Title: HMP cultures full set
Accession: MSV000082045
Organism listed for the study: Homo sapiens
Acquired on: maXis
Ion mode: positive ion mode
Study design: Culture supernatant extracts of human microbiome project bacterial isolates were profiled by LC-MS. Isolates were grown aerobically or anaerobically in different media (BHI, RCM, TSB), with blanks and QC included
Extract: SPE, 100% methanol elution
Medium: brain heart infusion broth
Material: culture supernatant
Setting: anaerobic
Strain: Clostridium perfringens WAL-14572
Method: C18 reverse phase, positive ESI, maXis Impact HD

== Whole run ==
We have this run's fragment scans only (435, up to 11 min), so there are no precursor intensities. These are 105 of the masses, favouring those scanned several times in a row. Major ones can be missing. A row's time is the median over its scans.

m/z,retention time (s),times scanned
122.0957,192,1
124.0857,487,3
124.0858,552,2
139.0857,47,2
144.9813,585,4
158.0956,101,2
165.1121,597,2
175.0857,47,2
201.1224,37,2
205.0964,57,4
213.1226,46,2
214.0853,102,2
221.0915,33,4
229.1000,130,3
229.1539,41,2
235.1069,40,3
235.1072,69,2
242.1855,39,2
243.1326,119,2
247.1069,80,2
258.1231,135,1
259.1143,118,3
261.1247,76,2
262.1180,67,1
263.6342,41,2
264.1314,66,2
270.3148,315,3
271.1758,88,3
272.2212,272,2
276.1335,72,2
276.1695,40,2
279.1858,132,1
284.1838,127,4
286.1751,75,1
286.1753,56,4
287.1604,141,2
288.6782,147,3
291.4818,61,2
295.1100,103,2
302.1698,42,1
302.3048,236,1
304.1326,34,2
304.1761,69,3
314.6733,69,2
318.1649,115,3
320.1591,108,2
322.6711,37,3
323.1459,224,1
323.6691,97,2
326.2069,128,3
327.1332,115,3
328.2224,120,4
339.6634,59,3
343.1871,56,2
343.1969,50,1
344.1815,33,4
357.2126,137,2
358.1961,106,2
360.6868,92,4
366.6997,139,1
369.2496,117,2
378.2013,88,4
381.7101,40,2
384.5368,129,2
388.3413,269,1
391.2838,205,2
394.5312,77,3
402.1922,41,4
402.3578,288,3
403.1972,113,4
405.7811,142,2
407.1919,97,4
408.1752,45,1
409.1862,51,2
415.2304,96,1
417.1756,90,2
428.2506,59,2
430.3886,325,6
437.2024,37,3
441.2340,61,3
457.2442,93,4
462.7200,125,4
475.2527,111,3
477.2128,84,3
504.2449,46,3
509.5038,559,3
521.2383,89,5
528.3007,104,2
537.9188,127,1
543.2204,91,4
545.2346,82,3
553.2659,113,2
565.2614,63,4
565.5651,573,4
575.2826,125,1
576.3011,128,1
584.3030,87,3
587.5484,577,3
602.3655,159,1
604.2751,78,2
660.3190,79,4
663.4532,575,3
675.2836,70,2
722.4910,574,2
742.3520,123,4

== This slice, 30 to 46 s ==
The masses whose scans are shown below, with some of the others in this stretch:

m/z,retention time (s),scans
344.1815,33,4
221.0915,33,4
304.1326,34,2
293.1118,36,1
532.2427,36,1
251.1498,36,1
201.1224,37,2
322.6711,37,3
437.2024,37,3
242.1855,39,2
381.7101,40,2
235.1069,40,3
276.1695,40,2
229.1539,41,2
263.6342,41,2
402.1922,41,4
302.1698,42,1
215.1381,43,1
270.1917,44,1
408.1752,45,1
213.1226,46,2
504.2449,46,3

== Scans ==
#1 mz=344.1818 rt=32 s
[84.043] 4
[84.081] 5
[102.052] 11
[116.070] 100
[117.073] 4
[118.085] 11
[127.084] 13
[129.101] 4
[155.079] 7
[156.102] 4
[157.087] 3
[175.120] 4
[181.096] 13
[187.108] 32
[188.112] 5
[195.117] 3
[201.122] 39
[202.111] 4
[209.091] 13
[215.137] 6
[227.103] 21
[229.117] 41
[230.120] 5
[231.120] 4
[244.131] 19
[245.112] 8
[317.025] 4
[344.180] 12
[M+H]+ of C15H25N3O6; a weak lead is Glu-Val-Pro, CC(C)C(NC(=O)C(N)CCC(=O)O)C(=O)N1CCCC1C(=O)O or something close to it. (p = 0.50).
Peak formulas, by exact mass:
  344.180: C15H26N3O6+ (precursor)
  245.112: C10H17N2O5+ (loss of C5H9NO)
  229.117: C10H17N2O4+
  227.103: C10H15N2O4+
  209.091: C10H13N2O3+
  201.122: C9H17N2O3+
  187.108: C8H15N2O3+
  181.096: C9H13N2O2+
  118.085: C5H12NO2+
  116.070: C5H10NO2+
  84.081: C5H10N+
Structure candidates for C15H25N3O6 [M+H]+, most likely first:
  Glu-Val-Pro, CC(C)C(NC(=O)C(N)CCC(=O)O)C(=O)N1CCCC1C(=O)O 0.36
  Val-Glu-Pro, CC(C)C(N)C(=O)NC(CCC(=O)O)C(=O)N1CCCC1C(=O)O 0.03
  other 0.61

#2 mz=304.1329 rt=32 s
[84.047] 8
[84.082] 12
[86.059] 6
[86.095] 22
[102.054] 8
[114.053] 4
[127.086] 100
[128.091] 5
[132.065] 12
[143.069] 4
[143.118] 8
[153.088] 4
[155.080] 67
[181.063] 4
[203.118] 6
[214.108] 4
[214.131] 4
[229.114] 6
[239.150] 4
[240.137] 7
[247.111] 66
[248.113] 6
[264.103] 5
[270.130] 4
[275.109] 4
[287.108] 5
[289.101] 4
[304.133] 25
[M+H]+ of C12H21N3O4S; a weak lead is Gly-Pro-Met, CSCCC(NC(=O)C1CCCN1C(=O)CN)C(=O)O or something close to it. (p = 0.61).
Peak formulas, by exact mass:
  304.133: C12H22N3O4S+ (precursor)
  247.111: C10H19N2O3S+ (loss of C2H3NO)
  203.118: C12H15N2O+
  155.080: C7H11N2O2+
  143.118: C7H15N2O+
  143.069: C7H11O3+
  132.065: C5H10NO3+
  127.086: C6H11N2O+
  102.054: C4H8NO2+
  86.095: C5H12N+
  86.059: C4H8NO+
  84.082: C5H10N+

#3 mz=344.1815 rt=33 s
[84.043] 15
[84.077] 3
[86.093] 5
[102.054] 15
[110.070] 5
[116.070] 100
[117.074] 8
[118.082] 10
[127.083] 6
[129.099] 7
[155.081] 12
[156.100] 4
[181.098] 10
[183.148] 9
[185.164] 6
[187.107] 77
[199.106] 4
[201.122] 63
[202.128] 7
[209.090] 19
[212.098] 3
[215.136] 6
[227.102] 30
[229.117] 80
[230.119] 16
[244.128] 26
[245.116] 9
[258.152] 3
[M+H]+ of C15H25N3O6; a weak lead is Val-Glu-Pro, CC(C)C(N)C(=O)NC(CCC(=O)O)C(=O)N1CCCC1C(=O)O or something close to it. (p = 0.61). Class: Carboxylic acids and derivatives.
Peak formulas, by exact mass:
  244.128: C10H18N3O4+
  229.117: C10H17N2O4+
  227.102: C10H15N2O4+
  209.090: C10H13N2O3+
  201.122: C9H17N2O3+
  187.107: C8H15N2O3+
  185.164: C10H21N2O+
  183.148: C10H19N2O+
  181.098: C9H13N2O2+
  155.081: C7H11N2O2+
  116.070: C5H10NO2+
  110.070: C5H8N3+
  102.054: C4H8NO2+

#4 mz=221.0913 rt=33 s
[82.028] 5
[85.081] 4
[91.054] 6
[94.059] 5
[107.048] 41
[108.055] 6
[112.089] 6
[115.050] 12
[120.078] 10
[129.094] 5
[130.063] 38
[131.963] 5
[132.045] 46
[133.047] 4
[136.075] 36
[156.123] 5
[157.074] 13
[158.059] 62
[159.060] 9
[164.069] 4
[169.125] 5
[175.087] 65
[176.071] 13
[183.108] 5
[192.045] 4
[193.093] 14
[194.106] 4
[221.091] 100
[M+H]+ of C11H12N2O3; best candidate, uncertain: Oxindolylalanine, NC(CC1C(=O)Nc2ccccc21)C(=O)O. (p = 0.53).
Peak formulas, by exact mass:
  221.091: C11H13N2O3+ (precursor)
  176.071: C10H10NO2+ (loss of CH3NO)
  175.087: C10H11N2O+ (loss of CH2O2)
  164.069: C9H10NO2+ (loss of C2H3NO)
  158.059: C10H8NO+ (loss of CH5NO2)
  136.075: C8H10NO+ (loss of C3H3NO2)
  132.045: C8H6NO+ (loss of C3H7NO2)
  115.050: C4H7N2O2+
  107.048: C7H7O+
  91.054: C7H7+
  82.028: C4H4NO+
Structure candidates for C11H12N2O3 [M+H]+, most likely first:
  Oxindolylalanine, NC(CC1C(=O)Nc2ccccc21)C(=O)O 0.53
  other 0.47

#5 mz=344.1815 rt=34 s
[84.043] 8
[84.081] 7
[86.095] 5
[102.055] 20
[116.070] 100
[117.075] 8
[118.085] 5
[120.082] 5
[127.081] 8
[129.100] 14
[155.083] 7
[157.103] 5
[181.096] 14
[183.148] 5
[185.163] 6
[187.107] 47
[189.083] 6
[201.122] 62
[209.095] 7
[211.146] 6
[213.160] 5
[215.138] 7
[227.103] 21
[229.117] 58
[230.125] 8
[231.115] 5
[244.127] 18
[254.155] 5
[M+H]+ of C15H25N3O6; a weak lead is Val-Glu-Pro, CC(C)C(N)C(=O)NC(CCC(=O)O)C(=O)N1CCCC1C(=O)O or something close to it. (p = 0.59). Class: Carboxylic acids and derivatives.
Peak formulas, by exact mass:
  244.127: C10H18N3O4+
  229.117: C10H17N2O4+
  227.103: C10H15N2O4+
  215.138: C10H19N2O3+
  213.160: C11H21N2O2+
  201.122: C9H17N2O3+
  187.107: C8H15N2O3+
  183.148: C10H19N2O+
  181.096: C9H13N2O2+
  120.082: C8H10N+
  118.085: C5H12NO2+
  116.070: C5H10NO2+
  102.055: C4H8NO2+
  86.095: C5H12N+
  84.081: C5H10N+

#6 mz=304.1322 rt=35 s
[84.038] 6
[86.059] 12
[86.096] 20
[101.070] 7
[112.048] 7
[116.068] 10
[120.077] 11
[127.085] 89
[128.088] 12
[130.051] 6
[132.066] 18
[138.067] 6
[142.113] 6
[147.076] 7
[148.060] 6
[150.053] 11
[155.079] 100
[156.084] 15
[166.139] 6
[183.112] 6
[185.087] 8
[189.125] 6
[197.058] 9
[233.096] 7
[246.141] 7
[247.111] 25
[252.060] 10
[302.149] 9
Ion formula probably C12H22N3O4S+. A better scan would help confirm this. (p = 0.86).
Peak formulas, by exact mass:
  247.111: C10H19N2O3S+ (loss of C2H3NO)
  233.096: C9H17N2O3S+ (loss of C3H5NO)
  197.058: C5H13N2O4S+
  183.112: C9H15N2O2+
  148.060: C5H10NO4+
  147.076: C5H11N2O3+
  138.067: C6H8N3O+
  132.066: C5H10NO3+
  127.085: C6H11N2O+
  120.077: C3H10N3O2+
  101.070: C4H9N2O+
  86.096: C5H12N+
  86.059: C4H8NO+

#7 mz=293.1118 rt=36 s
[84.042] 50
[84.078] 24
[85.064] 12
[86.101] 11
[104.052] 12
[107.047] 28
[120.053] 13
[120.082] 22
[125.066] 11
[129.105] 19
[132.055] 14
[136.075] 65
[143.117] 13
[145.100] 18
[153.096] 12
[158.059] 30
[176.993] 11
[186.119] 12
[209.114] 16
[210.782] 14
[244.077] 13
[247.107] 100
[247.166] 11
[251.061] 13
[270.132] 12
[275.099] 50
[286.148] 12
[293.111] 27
Ion formula probably C14H17N2O5+. A better scan would help confirm this.

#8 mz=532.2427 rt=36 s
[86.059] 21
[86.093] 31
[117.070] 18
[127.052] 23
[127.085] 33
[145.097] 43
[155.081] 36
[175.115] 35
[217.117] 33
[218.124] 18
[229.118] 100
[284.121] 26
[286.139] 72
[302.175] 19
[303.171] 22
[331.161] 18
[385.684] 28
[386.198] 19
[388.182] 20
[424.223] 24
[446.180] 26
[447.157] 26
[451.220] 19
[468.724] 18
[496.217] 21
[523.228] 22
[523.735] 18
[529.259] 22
Fragments with one fitting formula: 117.070 C9H9+, 86.059 C4H8NO+.

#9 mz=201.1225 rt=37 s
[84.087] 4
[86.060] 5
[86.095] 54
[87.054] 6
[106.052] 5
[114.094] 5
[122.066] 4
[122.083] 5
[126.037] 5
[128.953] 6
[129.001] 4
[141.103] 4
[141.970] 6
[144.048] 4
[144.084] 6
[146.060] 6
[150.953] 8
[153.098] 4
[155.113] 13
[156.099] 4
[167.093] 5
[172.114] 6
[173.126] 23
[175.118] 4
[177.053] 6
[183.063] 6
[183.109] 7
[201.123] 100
The ion is C9H17N2O3+.

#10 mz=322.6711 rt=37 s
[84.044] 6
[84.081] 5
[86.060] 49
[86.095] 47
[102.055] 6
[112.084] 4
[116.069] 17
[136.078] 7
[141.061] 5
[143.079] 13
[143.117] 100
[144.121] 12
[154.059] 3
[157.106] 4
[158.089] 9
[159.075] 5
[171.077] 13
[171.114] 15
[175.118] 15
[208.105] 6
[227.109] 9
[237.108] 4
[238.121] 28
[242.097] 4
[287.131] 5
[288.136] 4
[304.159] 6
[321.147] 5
Fragments with one fitting formula: 102.055 C4H8NO2+, 86.095 C5H12N+, 86.060 C4H8NO+. Often a marker: 86.095 (leucine or isoleucine immonium); isomers are possible.

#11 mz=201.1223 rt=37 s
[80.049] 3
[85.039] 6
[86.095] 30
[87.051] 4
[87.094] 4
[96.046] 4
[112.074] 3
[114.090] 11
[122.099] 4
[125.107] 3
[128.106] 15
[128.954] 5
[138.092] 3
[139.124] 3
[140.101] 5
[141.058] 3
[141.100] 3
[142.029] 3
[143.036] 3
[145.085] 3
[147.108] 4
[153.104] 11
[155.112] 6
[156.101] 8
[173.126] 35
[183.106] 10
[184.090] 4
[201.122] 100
The ion is C9H17N2O3+. A better scan would help confirm this.

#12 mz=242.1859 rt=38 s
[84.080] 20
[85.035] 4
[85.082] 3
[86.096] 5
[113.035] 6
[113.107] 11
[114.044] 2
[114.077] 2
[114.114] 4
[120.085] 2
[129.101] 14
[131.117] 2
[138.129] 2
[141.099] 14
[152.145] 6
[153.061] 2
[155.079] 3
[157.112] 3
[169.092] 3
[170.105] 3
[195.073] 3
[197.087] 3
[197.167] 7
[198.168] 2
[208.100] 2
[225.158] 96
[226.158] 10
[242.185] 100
Ion C12H24N3O2+, likely [M+H]+ of C12H23N3O2; structure open. (p = 0.72).
Peak formulas, by exact mass:
  242.185: C12H24N3O2+ (precursor)
  225.158: C12H21N2O2+ (loss of NH3)
  129.101: C6H13N2O+
  113.107: C6H13N2+
  113.035: C4H5N2O2+
  86.096: C5H12N+
  84.080: C5H10N+
Structure candidates for C12H23N3O2 [M+H]+, most likely first:
  3-(4-aminobutyl)-6-(2-methylpropyl)piperazine-2,5-dione, CC(C)CC1NC(=O)C(CCCCN)NC1=O 0.40
  3-(4-aminobutyl)-6-[(2S)-butan-2-yl]piperazine-2,5-dione, CCC(C)C1NC(=O)C(CCCCN)NC1=O (in silico) 0.10
  other 0.50

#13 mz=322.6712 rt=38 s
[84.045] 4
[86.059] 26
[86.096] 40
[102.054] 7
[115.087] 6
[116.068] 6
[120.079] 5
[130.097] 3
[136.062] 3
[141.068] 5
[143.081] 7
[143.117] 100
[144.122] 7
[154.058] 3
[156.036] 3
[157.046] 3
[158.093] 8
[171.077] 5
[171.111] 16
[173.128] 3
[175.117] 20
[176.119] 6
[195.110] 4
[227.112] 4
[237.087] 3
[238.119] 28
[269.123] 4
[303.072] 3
Fragments with one fitting formula: 115.087 C5H11N2O+, 102.054 C4H8NO2+, 86.096 C5H12N+, 86.059 C4H8NO+. Often a marker: 86.096 (leucine or isoleucine immonium); isomers are possible.

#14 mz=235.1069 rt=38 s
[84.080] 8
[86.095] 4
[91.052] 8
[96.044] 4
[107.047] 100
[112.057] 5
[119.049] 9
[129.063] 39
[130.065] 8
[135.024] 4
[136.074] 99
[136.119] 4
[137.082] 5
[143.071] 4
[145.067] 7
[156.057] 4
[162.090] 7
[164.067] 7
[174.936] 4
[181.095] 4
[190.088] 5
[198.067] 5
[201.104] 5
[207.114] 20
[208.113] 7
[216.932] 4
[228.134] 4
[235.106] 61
The ion is C12H15N2O3+. A better scan would help confirm this.

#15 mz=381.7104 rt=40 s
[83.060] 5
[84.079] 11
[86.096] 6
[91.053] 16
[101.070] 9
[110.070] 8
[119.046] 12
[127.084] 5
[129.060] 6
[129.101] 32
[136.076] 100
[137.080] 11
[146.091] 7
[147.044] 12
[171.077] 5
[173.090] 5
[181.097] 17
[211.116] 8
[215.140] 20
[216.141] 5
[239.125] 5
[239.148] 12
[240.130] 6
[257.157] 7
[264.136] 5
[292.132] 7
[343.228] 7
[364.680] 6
Fragments with one fitting formula: 146.091 C5H12N3O2+, 101.070 C4H9N2O+, 86.096 C5H12N+, 84.079 C5H10N+.

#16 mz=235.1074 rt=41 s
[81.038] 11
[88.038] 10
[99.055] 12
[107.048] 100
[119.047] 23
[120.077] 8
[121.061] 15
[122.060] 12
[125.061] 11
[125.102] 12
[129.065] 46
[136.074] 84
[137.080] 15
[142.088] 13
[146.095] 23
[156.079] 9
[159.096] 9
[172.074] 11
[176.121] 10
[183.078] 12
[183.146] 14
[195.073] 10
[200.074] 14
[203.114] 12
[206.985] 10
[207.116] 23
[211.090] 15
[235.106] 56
Ion C12H15N2O3+, likely [M+H]+ of C12H14N2O3; structure open. (p = 0.79). Class: Carboxylic acids and derivatives.
Peak formulas, by exact mass:
  235.106: C12H15N2O3+ (precursor)
  172.074: C11H10NO+ (loss of CH5NO2)
  156.079: C11H10N+ (loss of CH5NO3)
  146.095: C10H12N+ (loss of C2H3NO3)
  136.074: C8H10NO+ (loss of C4H5NO2)
  129.065: C5H9N2O2+
  122.060: C7H8NO+
  121.061: C3H9N2O3+
  107.048: C7H7O+
  99.055: C4H7N2O+
  88.038: C3H6NO2+
Structure candidates for C12H14N2O3 [M+H]+, most likely first:
  cyclo(L-Tyr-Ala), CC1NC(=O)C(Cc2ccc(O)cc2)NC1=O 0.20
  other 0.80

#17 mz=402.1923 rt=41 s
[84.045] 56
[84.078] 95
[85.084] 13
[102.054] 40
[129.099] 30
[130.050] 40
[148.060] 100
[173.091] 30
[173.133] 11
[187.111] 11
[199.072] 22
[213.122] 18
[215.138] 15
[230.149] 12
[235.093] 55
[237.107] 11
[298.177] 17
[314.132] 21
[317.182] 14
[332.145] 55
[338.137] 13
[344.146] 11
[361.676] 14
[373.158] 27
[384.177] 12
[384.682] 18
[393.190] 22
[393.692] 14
Fragments with one fitting formula: 173.133 C13H17+, 130.050 C5H8NO3+, 102.054 C4H8NO2+, 84.045 C4H6NO+. Often a marker: 84.045 (glutamate or glutamine fragment); isomers are possible.

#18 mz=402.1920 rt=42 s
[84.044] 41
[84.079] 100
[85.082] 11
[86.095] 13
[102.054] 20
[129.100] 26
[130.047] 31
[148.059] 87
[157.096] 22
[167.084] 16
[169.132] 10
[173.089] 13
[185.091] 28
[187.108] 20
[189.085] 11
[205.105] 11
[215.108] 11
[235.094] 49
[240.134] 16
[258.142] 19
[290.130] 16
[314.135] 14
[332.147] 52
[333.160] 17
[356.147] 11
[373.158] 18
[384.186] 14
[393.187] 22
Fragments with one fitting formula: 102.054 C4H8NO2+, 84.079 C5H10N+, 84.044 C4H6NO+. Often a marker: 84.079 (lysine or pipecolate immonium), 84.044 (glutamate or glutamine fragment); isomers are possible.

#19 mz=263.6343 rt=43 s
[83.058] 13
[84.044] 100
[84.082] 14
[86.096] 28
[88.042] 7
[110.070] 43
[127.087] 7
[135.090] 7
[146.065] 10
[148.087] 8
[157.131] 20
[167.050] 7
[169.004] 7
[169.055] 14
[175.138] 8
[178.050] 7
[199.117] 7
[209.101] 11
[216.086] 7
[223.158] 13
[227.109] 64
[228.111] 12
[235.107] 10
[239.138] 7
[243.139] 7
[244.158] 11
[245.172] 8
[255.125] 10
No annotation.

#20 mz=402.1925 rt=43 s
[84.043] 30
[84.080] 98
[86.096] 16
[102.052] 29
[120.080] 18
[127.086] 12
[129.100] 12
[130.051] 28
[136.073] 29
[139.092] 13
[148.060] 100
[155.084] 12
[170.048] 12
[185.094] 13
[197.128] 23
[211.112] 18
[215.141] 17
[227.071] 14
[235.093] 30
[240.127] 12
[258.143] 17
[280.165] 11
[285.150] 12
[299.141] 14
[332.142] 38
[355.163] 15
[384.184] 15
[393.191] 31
Fragments with one fitting formula: 120.080 C8H10N+, 86.096 C5H12N+, 84.080 C5H10N+. Often a marker: 120.080 (phenylalanine immonium), 86.096 (leucine or isoleucine immonium), 84.080 (lysine or pipecolate immonium); isomers are possible.

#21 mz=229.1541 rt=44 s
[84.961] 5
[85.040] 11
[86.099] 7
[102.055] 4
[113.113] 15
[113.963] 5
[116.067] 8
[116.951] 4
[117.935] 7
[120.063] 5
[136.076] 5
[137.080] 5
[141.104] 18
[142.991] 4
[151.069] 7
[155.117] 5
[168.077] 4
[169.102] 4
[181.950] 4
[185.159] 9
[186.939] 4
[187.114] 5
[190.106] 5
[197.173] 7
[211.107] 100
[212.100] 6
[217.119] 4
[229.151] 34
Ion C11H21N2O3+, likely [M+H]+ of C11H20N2O3; structure open. Some main peaks are unassigned, so the spectrum may be mixed.

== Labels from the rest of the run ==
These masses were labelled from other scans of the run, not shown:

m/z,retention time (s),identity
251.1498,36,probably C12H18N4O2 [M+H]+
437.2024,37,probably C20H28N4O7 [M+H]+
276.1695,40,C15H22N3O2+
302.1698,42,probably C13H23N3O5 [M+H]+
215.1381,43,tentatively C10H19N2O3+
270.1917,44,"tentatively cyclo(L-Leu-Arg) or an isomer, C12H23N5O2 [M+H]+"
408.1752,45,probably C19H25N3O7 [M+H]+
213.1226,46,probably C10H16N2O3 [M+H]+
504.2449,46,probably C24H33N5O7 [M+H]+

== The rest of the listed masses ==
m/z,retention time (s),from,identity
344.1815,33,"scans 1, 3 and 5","tentatively Glu-Val-Pro or an isomer, C15H25N3O6 [M+H]+"
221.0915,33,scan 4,"tentatively Oxindolylalanine, C11H12N2O3 [M+H]+"
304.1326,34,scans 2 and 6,"tentatively Gly-Pro-Met or an isomer, C12H21N3O4S [M+H]+"
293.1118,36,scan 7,tentatively C14H17N2O5+
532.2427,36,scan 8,unlabelled
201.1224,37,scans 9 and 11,probably C9H17N2O3+
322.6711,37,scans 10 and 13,unlabelled
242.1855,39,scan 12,probably C12H23N3O2 [M+H]+
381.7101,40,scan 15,unlabelled
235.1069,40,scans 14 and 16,probably C12H14N2O3 [M+H]+
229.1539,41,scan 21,probably C11H20N2O3 [M+H]+ (the spectrum may be mixed)
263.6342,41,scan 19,unlabelled
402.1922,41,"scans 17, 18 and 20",unlabelled